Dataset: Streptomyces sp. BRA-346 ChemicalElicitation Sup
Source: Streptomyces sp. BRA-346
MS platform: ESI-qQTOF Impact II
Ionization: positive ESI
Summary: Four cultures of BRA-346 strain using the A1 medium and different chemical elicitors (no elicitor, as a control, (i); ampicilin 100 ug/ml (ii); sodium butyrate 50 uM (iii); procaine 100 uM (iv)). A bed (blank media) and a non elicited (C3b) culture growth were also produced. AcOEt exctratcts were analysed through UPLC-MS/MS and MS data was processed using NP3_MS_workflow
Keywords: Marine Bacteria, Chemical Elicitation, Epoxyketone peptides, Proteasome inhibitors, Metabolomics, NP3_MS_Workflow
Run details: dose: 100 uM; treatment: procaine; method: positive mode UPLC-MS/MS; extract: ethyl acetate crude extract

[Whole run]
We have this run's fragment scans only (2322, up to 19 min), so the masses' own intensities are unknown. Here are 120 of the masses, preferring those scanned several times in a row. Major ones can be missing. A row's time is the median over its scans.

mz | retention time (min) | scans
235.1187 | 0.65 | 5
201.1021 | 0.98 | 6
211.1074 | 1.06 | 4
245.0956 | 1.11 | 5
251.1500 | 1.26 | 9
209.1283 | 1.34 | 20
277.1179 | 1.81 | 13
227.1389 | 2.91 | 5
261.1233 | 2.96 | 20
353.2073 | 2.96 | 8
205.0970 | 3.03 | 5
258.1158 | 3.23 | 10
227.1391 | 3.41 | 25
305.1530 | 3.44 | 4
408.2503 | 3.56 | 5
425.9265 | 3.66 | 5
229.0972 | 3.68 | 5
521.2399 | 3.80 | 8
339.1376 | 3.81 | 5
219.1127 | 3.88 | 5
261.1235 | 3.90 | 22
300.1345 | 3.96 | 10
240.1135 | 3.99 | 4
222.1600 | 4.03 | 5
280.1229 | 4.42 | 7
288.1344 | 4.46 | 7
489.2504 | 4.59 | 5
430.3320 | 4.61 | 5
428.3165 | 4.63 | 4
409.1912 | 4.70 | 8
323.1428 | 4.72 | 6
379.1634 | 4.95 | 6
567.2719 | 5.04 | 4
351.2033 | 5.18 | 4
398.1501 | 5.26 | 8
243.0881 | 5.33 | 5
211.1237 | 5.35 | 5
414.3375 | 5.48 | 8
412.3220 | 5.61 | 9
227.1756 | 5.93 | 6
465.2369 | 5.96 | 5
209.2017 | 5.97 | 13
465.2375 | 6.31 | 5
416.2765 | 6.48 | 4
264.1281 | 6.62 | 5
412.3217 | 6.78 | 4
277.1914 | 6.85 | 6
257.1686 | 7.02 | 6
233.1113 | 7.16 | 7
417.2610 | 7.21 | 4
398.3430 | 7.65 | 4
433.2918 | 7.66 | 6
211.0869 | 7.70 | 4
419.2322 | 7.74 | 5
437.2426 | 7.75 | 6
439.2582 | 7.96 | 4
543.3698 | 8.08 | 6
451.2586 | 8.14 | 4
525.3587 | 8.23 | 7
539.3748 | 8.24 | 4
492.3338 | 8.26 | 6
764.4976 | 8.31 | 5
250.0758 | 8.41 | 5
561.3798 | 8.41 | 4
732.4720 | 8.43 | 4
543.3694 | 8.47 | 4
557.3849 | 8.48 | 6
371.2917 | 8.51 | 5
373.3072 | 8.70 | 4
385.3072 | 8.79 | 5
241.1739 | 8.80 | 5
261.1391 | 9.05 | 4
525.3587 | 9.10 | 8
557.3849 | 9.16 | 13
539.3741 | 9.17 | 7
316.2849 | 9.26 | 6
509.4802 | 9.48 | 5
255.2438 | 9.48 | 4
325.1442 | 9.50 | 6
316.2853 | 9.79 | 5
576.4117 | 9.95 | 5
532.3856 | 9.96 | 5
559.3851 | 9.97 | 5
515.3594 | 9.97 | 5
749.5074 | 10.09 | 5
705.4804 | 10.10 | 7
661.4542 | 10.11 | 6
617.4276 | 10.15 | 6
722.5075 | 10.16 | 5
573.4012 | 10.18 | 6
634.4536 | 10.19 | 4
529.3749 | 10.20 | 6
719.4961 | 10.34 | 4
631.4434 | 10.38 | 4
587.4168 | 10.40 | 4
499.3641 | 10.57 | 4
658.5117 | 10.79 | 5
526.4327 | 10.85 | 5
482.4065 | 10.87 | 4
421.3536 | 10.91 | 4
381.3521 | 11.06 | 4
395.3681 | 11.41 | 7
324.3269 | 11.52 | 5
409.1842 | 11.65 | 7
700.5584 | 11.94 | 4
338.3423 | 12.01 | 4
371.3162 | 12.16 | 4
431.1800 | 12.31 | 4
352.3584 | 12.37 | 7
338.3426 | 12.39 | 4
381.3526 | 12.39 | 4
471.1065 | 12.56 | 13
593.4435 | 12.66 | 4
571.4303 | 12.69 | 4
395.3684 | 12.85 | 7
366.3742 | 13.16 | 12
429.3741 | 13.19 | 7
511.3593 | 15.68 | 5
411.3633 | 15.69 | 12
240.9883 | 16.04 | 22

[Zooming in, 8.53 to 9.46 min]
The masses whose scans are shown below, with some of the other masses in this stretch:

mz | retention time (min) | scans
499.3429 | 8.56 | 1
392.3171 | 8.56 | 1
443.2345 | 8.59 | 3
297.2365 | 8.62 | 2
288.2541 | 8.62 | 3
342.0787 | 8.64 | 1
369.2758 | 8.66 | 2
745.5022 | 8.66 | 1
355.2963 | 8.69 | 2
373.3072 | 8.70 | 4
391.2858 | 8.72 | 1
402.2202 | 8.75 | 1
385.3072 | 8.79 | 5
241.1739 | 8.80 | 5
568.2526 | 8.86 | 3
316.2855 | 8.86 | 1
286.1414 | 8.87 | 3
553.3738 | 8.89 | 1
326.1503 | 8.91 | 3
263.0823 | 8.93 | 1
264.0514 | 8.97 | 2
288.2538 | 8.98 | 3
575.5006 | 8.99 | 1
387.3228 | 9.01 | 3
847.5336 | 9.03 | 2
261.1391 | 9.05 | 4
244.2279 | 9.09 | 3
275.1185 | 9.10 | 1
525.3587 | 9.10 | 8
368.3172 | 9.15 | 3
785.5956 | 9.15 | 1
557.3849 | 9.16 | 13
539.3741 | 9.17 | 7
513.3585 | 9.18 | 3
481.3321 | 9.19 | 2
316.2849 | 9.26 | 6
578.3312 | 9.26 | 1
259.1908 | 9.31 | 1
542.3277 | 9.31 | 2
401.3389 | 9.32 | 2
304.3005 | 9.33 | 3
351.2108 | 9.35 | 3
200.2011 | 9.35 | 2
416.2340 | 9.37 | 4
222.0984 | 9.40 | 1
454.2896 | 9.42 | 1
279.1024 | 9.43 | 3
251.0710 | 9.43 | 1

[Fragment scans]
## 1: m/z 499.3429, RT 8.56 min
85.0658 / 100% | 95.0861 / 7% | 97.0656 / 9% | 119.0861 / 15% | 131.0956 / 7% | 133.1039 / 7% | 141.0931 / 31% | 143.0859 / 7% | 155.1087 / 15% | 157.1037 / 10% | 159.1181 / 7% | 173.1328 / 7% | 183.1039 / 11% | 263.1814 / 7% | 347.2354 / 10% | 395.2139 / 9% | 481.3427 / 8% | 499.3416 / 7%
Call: Ion formula C31H47O5+; adduct and structure open. Confidence 0.96.
Assigned peaks:
m/z 85.0658 C5H9O+
m/z 95.0861 C7H11+
m/z 97.0656 C6H9O+
m/z 119.0861 C9H11+
m/z 143.0859 C11H11+
m/z 159.1181 C12H15+
m/z 173.1328 C13H17+
m/z 263.1814 C20H23+
m/z 499.3416 C31H47O5+ (precursor)

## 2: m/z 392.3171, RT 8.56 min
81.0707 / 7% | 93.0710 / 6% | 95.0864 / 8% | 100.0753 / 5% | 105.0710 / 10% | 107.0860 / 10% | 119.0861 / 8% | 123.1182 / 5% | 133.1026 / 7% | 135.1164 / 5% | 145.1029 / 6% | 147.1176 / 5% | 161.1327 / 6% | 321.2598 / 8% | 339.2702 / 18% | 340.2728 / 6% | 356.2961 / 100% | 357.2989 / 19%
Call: Ion formula C24H42NO3+; adduct and structure open. Confidence 1.00.
Assigned peaks:
m/z 81.0707 C6H9+
m/z 93.0710 C7H9+
m/z 95.0864 C7H11+
m/z 100.0753 C5H10NO+
m/z 105.0710 C8H9+
m/z 107.0860 C8H11+
m/z 119.0861 C9H11+
m/z 123.1182 C9H15+
m/z 133.1026 C10H13+
m/z 145.1029 C11H13+
m/z 147.1176 C11H15+
m/z 161.1327 C12H17+
m/z 321.2598 C24H33+
m/z 339.2702 C24H35O+
m/z 356.2961 C24H38NO+

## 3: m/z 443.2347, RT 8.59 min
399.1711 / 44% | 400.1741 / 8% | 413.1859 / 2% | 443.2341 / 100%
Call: Ion formula C28H31N2O3+; adduct and structure open. Confidence 1.00. Class: Benzopyrans.
Assigned peaks:
m/z 399.1711 C25H23N2O3+
m/z 443.2341 C28H31N2O3+ (precursor)

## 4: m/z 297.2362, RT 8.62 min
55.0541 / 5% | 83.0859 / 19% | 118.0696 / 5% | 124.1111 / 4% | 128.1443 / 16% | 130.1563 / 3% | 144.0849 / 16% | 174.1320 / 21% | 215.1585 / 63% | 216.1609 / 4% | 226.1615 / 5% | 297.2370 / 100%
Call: Candidate ion formulas, none certain: C17H33N2S+ 0.86. Top candidate: [M+H]+ of C17H32N2S. If C17H33N2S+: assigned product ions: 215.1585 C11H23N2S+, 174.1320 C9H20NS+, 144.0849 C7H14NS+, 128.1443 C8H18N+, 118.0696 C5H12NS+, 83.0859 C6H11+, 55.0541 C4H7+.

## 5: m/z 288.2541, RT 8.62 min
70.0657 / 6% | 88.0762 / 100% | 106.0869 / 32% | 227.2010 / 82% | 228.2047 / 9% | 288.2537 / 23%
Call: [M+H]+, C16H33NO3, CCCCCCCCCCCC(=O)N(CCO)CCO, Lauryl diethanolamide [level 2] Branching and double-bond position are not determined by this spectrum.
Assigned peaks:
m/z 70.0657 C4H8N+
m/z 88.0762 C4H10NO+
m/z 106.0869 C4H12NO2+
m/z 227.2010 C14H27O2+
m/z 288.2537 C16H34NO3+ (precursor)

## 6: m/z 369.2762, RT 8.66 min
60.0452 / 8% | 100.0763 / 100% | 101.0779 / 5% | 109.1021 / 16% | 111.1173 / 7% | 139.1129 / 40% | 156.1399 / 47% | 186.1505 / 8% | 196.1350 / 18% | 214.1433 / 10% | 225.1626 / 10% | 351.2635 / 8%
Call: Ion formula C20H37N2O4+; adduct and structure open. Confidence 0.97.
Assigned peaks:
m/z 60.0452 C2H6NO+
m/z 100.0763 C5H10NO+
m/z 109.1021 C8H13+
m/z 111.1173 C8H15+
m/z 139.1129 C9H15O+
m/z 156.1399 C9H18NO+
m/z 186.1505 C10H20NO2+
m/z 196.1350 C11H18NO2+

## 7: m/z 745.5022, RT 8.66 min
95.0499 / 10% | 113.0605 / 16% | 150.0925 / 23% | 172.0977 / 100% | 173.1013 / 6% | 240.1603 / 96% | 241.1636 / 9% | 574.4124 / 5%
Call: Fragments with one fitting formula: 172.0977 C8H14NO3+, 150.0925 C9H12NO+, 113.0605 C6H9O2+, 95.0499 C6H7O+.

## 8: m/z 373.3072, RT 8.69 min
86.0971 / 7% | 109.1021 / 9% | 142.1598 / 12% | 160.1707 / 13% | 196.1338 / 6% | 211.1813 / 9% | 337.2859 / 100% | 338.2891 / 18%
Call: C20H41N2O4+; most likely C20H40N2O4 as [M+H]+. No structure assigned. Confidence 0.97. Class: Carboxylic acids and derivatives.
Assigned peaks:
m/z 86.0971 C5H12N+
m/z 109.1021 C8H13+
m/z 142.1598 C9H20N+
m/z 160.1707 C9H22NO+
m/z 196.1338 C11H18NO2+
m/z 211.1813 C12H23N2O+
m/z 337.2859 C20H37N2O2+
Structure candidates for C20H40N2O4 [M+H]+, most likely first:
CC(C)CCCCC(=O)NC(CO)C(=O)NC(CC(C)C)C(O)C(C)C (in silico), p=15%
none of these, p=85%

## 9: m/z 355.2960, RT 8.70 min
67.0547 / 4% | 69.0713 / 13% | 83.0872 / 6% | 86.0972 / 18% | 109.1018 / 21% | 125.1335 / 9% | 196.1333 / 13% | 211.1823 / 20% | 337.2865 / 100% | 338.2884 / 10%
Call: Appears at about the same time as scan 8, and the two masses fit one molecule, C20H40N2O4, as [M+H]+ there and [M+H-H2O]+ here. The ion is then C20H39N2O3+.
Assigned peaks:
m/z 67.0547 C5H7+
m/z 69.0713 C5H9+
m/z 86.0972 C5H12N+
m/z 109.1018 C8H13+
m/z 125.1335 C9H17+
m/z 211.1823 C12H23N2O+
m/z 337.2865 C20H37N2O2+

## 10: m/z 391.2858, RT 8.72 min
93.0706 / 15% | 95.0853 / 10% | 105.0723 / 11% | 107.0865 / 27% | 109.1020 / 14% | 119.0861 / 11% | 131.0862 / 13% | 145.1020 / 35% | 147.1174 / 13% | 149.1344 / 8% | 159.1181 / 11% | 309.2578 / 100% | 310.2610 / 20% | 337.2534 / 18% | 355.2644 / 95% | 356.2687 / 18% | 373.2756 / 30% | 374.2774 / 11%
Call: [M+H]+ of 12-Ketolithocholic acid (C24H38O4); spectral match. C(C)(CCC(=O)O)C1CCC2C3CCC4CC(O)CCC4(C)C3CC(=O)C12C.
Assigned peaks:
m/z 93.0706 C7H9+
m/z 95.0853 C7H11+
m/z 107.0865 C8H11+
m/z 109.1020 C8H13+
m/z 119.0861 C9H11+
m/z 131.0862 C10H11+
m/z 145.1020 C11H13+
m/z 147.1174 C11H15+
m/z 159.1181 C12H15+
m/z 337.2534 C24H33O+
m/z 355.2644 C24H35O2+
m/z 373.2756 C24H37O3+

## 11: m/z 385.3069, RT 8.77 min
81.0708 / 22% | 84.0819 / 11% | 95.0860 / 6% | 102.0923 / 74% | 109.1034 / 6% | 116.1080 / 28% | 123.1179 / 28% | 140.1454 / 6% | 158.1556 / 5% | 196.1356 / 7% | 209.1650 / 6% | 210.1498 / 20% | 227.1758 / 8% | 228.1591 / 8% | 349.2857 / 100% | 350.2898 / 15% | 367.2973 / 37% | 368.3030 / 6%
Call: C21H41N2O4+; most likely C21H40N2O4 as [M+H]+. No structure assigned. Confidence 0.97.
Assigned peaks:
m/z 81.0708 C6H9+
m/z 84.0819 C5H10N+
m/z 95.0860 C7H11+
m/z 102.0923 C5H12NO+
m/z 116.1080 C6H14NO+
m/z 123.1179 C9H15+
m/z 158.1556 C9H20NO+
m/z 210.1498 C12H20NO2+
m/z 227.1758 C12H23N2O2+
m/z 349.2857 C21H37N2O2+
m/z 367.2973 C21H39N2O3+

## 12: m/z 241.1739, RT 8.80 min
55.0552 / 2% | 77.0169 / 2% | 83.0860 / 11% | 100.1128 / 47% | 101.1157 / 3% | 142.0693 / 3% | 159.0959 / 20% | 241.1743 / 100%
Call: [M+H]+, C13H24N2S, S=C(NC1CCCCC1)NC1CCCCC1, N,N'-Dicyclohexylthiourea [level 2].
Assigned peaks:
m/z 55.0552 C4H7+
m/z 83.0860 C6H11+ (piece *C1CCCCC1)
m/z 100.1128 C6H14N+ (piece *NC1CCCCC1)
m/z 159.0959 C7H15N2S+ (piece *NC(=S)NC1CCCCC1)
m/z 241.1743 C13H25N2S+ (precursor)

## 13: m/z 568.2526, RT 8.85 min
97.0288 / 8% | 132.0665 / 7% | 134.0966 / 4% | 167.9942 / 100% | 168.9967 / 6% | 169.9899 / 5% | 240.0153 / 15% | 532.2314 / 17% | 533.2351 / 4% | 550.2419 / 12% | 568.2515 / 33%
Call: Fragments with one fitting formula: 132.0665 C5H10NO3+, 97.0288 C5H5O2+.

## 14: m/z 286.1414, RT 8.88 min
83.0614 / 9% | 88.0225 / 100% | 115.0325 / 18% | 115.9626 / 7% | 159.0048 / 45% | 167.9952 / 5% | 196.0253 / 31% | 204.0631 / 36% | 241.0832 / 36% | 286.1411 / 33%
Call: C13H24N3S2+; most likely C13H23N3S2 as [M+H]+. No structure assigned. Confidence 0.90.
Assigned peaks:
m/z 83.0614 C4H7N2+
m/z 88.0225 C3H6NS+
m/z 115.0325 C4H7N2S+
m/z 115.9626 C3H2NS2+
m/z 159.0048 C5H7N2S2+
m/z 204.0631 C7H14N3S2+
m/z 241.0832 C11H17N2S2+
m/z 286.1411 C13H24N3S2+ (precursor)
Structure candidates for C13H23N3S2 [M+H]+, most likely first:
CN(C)C(=S)C(=NC1CCCCC1)C(=S)N(C)C (in silico), p=19%
none of these, p=81%

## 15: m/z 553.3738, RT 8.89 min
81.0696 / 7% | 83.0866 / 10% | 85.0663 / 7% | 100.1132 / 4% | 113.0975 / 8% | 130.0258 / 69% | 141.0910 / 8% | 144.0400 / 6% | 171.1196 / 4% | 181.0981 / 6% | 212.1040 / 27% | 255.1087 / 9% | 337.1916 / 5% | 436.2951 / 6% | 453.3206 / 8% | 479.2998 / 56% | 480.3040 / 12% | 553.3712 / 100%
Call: Fragments with one fitting formula: 100.1132 C6H14N+, 83.0866 C6H11+.

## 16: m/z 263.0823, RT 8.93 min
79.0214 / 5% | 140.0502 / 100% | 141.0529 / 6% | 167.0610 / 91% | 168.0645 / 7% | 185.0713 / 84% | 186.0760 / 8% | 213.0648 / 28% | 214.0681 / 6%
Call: Tentatively furan-2-yl(9H-pyrido[3,4-b]indol-1-yl)methanone, O=C(c1ccco1)c1nccc2c1[nH]c1ccccc12 (C16H10N2O2, [M+H]+). Confidence 0.64.
Assigned peaks:
m/z 140.0502 C10H6N+
m/z 167.0610 C11H7N2+
Structure candidates for C16H10N2O2 [M+H]+, most likely first:
furan-2-yl(9H-pyrido[3,4-b]indol-1-yl)methanone, O=C(c1ccco1)c1nccc2c1[nH]c1ccccc12, p=64%
furan-2-yl(pyrrolo[1,2-a]quinoxalin-4-yl)methanone, O=C(c1ccco1)c1nc2ccccc2n2cccc12, p=3%
none of these, p=33%

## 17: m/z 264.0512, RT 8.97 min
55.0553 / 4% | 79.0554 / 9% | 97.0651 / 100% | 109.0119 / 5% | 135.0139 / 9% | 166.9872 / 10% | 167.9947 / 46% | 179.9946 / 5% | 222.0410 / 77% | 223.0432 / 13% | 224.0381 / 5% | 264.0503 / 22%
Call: C13H14NOS2+; most likely C13H13NOS2 as [M+H]+. No structure assigned. Confidence 0.76.
Assigned peaks:
m/z 55.0553 C4H7+
m/z 79.0554 C6H7+
m/z 97.0651 C6H9O+
m/z 109.0119 C6H5S+
m/z 166.9872 C7H5NS2+•
m/z 167.9947 C7H6NS2+
m/z 179.9946 C8H6NS2+
m/z 222.0410 C11H12NS2+
m/z 264.0503 C13H14NOS2+ (precursor)

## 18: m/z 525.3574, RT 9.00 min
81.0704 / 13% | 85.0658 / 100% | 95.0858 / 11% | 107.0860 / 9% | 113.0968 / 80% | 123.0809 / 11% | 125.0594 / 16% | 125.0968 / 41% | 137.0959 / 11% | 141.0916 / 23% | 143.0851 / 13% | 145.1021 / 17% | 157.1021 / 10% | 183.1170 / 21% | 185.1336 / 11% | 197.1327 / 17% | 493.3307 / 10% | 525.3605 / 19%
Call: Fragments with one fitting formula: 157.1021 C12H13+, 145.1021 C11H13+, 141.0916 C8H13O2+, 125.0968 C8H13O+, 123.0809 C8H11O+, 113.0968 C7H13O+, 107.0860 C8H11+, 95.0858 C7H11+, 85.0658 C5H9O+, 81.0704 C6H9+.

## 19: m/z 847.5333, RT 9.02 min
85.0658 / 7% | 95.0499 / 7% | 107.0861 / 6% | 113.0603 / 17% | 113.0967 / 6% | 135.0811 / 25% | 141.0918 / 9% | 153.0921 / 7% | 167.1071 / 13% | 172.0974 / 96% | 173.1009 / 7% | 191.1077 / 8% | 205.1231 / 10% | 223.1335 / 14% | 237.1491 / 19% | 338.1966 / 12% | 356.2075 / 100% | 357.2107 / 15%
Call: Fragments with one fitting formula: 153.0921 C9H13O2+, 141.0918 C8H13O2+, 135.0811 C9H11O+, 113.0967 C7H13O+, 113.0603 C6H9O2+, 107.0861 C8H11+, 95.0499 C6H7O+, 85.0658 C5H9O+.

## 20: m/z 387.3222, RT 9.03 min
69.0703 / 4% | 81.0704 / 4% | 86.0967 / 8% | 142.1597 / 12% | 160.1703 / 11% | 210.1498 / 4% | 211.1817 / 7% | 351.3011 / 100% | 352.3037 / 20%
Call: C21H43N2O4+; most likely C21H42N2O4 as [M+H]+. No structure assigned.

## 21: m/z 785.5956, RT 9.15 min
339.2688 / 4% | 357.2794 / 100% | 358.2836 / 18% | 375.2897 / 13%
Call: Ion formula C48H81O8+; adduct and structure open.

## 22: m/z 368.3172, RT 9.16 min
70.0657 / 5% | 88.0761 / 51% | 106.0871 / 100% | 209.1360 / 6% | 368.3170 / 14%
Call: A weak lead: FA 18:2 amide of diethanolamine, C22H41NO3, [M+H]+. Confidence 0.69.
Assigned peaks:
m/z 70.0657 C4H8N+
m/z 88.0761 C4H10NO+
m/z 106.0871 C4H12NO2+
m/z 368.3170 C22H42NO3+ (precursor)

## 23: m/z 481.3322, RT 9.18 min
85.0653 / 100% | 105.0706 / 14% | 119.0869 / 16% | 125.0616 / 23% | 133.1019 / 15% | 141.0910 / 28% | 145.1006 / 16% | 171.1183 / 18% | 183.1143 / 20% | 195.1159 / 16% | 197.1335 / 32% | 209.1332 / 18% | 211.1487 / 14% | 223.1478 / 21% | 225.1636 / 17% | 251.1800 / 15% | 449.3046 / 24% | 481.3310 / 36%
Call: Fragments with one fitting formula: 171.1183 C13H15+, 133.1019 C10H13+, 105.0706 C8H9+, 85.0653 C5H9O+.

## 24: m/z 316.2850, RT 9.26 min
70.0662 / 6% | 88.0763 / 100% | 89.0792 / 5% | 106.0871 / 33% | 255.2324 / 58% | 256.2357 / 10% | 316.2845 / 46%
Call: C18H38NO3+; most likely C18H37NO3 as [M+H]+. No structure assigned. Confidence 0.98.
Assigned peaks:
m/z 70.0662 C4H8N+
m/z 88.0763 C4H10NO+
m/z 106.0871 C4H12NO2+
m/z 255.2324 C16H31O2+
m/z 316.2845 C18H38NO3+ (precursor)

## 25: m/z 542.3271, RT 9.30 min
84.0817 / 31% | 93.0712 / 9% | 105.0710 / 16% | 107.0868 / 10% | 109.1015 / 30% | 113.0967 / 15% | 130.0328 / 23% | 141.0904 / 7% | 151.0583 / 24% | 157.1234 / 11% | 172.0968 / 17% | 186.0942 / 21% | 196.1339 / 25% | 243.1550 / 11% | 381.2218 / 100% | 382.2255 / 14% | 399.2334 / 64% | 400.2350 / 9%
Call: Fragments with one fitting formula: 157.1234 C9H17O2+, 113.0967 C7H13O+, 109.1015 C8H13+, 105.0710 C8H9+, 84.0817 C5H10N+. Possible markers: 84.0817 (lysine or pipecolate immonium).

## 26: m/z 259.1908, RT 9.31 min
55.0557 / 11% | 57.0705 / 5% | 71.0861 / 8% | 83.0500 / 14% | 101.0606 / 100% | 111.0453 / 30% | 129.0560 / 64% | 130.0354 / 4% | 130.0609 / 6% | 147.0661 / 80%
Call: Likely Mono(2-ethylhexyl) adipate, CCCCC(CC)COC(=O)CCCCC(=O)O or a close isomer (C14H26O4, [M+H]+). Confidence 0.83.
Assigned peaks:
m/z 57.0705 C4H9+
m/z 71.0861 C5H11+
m/z 83.0500 C5H7O+
m/z 101.0606 C5H9O2+
m/z 111.0453 C6H7O2+
m/z 129.0560 C6H9O3+
m/z 147.0661 C6H11O4+
Structure candidates for C14H26O4 [M+H]+, most likely first:
Mono(2-ethylhexyl) adipate, CCCCC(CC)COC(=O)CCCCC(=O)O, p=40%
Diisobutyl adipate, CC(C)COC(=O)CCCCC(=O)OCC(C)C, p=4%
none of these, p=56%

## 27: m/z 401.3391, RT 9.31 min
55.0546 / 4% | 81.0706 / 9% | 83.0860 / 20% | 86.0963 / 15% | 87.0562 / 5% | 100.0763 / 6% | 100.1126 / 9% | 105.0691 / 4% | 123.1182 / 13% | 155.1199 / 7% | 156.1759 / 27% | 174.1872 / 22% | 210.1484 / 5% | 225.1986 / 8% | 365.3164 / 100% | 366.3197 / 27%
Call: Fragments with one fitting formula: 156.1759 C10H22N+, 100.1126 C6H14N+, 100.0763 C5H10NO+, 87.0562 C3H7N2O+, 86.0963 C5H12N+, 83.0860 C6H11+, 81.0706 C6H9+.

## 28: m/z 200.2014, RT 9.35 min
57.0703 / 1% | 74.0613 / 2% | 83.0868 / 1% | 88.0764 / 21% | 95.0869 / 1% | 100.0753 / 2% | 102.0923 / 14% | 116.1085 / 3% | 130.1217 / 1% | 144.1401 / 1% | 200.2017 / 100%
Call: Likely Dodecanamide, CCCCCCCCCCCC(N)=O or a close isomer (C12H25NO, [M+H]+). Confidence 0.82. Class: Fatty Acyls.
Assigned peaks:
m/z 57.0703 C4H9+
m/z 74.0613 C3H8NO+
m/z 83.0868 C6H11+
m/z 88.0764 C4H10NO+
m/z 95.0869 C7H11+
m/z 102.0923 C5H12NO+
m/z 116.1085 C6H14NO+
m/z 200.2017 C12H26NO+ (precursor)

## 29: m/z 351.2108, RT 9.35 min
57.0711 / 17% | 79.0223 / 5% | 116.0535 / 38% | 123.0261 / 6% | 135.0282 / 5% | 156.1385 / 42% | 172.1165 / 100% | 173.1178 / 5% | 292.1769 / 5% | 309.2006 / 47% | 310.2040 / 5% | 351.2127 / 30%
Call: C19H31N2O2S+; most likely C19H30N2O2S as [M+H]+. No structure assigned. Confidence 0.83.
Assigned peaks:
m/z 57.0711 C4H9+
m/z 79.0223 C2H7OS+
m/z 116.0535 C5H10NS+
m/z 123.0261 C7H7S+
m/z 156.1385 C9H18NO+
m/z 172.1165 C9H18NS+
m/z 309.2006 C17H29N2OS+
m/z 351.2127 C19H31N2O2S+ (precursor)

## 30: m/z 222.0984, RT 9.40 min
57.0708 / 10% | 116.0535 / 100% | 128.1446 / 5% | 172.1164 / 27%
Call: Tentatively hydroxy N,N-dibutylcarbamodithioate, CCCCN(CCCC)C(=S)SO (C9H19NOS2, [M+H]+). Confidence 0.59. Class: Organonitrogen compounds.
Assigned peaks:
m/z 57.0708 C4H9+
m/z 116.0535 C5H10NS+
m/z 128.1446 C8H18N+
m/z 172.1164 C9H18NS+
Structure candidates for C9H19NOS2 [M+H]+, most likely first:
hydroxy N,N-dibutylcarbamodithioate, CCCCN(CCCC)C(=S)SO, p=59%
none of these, p=41%

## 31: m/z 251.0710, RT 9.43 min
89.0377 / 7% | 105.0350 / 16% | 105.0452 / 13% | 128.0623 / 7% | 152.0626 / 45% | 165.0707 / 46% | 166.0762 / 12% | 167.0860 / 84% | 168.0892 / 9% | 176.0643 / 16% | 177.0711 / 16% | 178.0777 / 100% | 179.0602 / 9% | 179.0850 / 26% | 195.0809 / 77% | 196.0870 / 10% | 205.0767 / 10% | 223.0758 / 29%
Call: Losses from the precursor: CO to 223.0758, C2H2O3 to 177.0711, C3H2O3 to 165.0707. Fragments with one fitting formula: 105.0452 C6H5N2+.

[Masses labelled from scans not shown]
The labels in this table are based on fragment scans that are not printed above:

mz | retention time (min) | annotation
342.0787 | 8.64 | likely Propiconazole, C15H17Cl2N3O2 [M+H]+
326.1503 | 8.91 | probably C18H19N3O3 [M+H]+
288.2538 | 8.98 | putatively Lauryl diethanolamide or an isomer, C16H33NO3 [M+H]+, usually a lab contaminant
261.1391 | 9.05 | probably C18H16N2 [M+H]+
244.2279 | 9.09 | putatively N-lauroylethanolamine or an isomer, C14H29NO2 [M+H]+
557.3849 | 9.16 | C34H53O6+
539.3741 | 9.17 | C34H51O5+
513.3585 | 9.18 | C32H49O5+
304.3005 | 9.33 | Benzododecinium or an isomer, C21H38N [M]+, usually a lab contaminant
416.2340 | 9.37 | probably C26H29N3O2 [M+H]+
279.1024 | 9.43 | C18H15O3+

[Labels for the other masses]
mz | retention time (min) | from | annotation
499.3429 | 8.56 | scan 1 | C31H47O5+
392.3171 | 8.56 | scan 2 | C24H42NO3+
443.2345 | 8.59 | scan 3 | C28H31N2O3+
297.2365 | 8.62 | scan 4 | unassigned
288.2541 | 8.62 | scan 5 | putatively Lauryl diethanolamide or an isomer, C16H33NO3 [M+H]+, usually a lab contaminant
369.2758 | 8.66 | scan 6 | C20H37N2O4+
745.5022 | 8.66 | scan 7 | unassigned
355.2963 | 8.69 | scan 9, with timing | probably [M+H-H2O]+ of the molecule that gives 373.3072 (C20H40N2O4)
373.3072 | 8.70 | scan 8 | probably C20H40N2O4 [M+H]+
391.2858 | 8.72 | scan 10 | putatively 12-Ketolithocholic acid, C24H38O4 [M+H]+
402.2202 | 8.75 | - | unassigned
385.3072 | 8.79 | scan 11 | probably C21H40N2O4 [M+H]+
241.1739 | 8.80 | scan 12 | putatively N,N'-Dicyclohexylthiourea, C13H24N2S [M+H]+, usually a lab contaminant
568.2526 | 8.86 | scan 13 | unassigned
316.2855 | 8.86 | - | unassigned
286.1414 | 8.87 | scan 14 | probably C13H23N3S2 [M+H]+
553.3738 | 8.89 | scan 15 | unassigned
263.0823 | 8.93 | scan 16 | tentatively furan-2-yl(9H-pyrido[3,4-b]indol-1-yl)methanone, C16H10N2O2 [M+H]+
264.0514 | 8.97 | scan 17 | probably C13H13NOS2 [M+H]+
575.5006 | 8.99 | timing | probably [2M+H]+ of the molecule that gives 288.2538 (putatively Lauryl diethanolamide or an isomer), usually a lab contaminant
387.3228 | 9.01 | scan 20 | probably C21H42N2O4 [M+H]+
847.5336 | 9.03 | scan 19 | unassigned
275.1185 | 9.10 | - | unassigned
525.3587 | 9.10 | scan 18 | unassigned
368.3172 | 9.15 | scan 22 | tentatively FA 18:2 amide of diethanolamine, C22H41NO3 [M+H]+, usually a lab contaminant
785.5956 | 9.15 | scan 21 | probably C48H81O8+
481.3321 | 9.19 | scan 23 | unassigned
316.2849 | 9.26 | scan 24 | probably C18H37NO3 [M+H]+
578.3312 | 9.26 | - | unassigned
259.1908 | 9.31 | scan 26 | likely Mono(2-ethylhexyl) adipate or an isomer, C14H26O4 [M+H]+, usually a lab contaminant
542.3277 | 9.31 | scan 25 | unassigned
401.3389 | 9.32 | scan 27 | unassigned
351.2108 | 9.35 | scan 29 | probably C19H30N2O2S [M+H]+
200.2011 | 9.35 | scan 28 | likely Dodecanamide or an isomer, C12H25NO [M+H]+, usually a lab contaminant
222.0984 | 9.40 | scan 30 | tentatively hydroxy N,N-dibutylcarbamodithioate, C9H19NOS2 [M+H]+, usually a lab contaminant
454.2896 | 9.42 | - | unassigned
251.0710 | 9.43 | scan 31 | unassigned

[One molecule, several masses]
- At 8.70 min, 2 masses probably come from one molecule, C20H40N2O4: 373.3072 [M+H]+ and 355.2963 [M+H-H2O]+.
- At 8.98 min, 2 masses probably come from one molecule, putatively Lauryl diethanolamide or an isomer (C16H33NO3), usually a lab contaminant: 288.2538 [M+H]+ and 575.5006 [2M+H]+.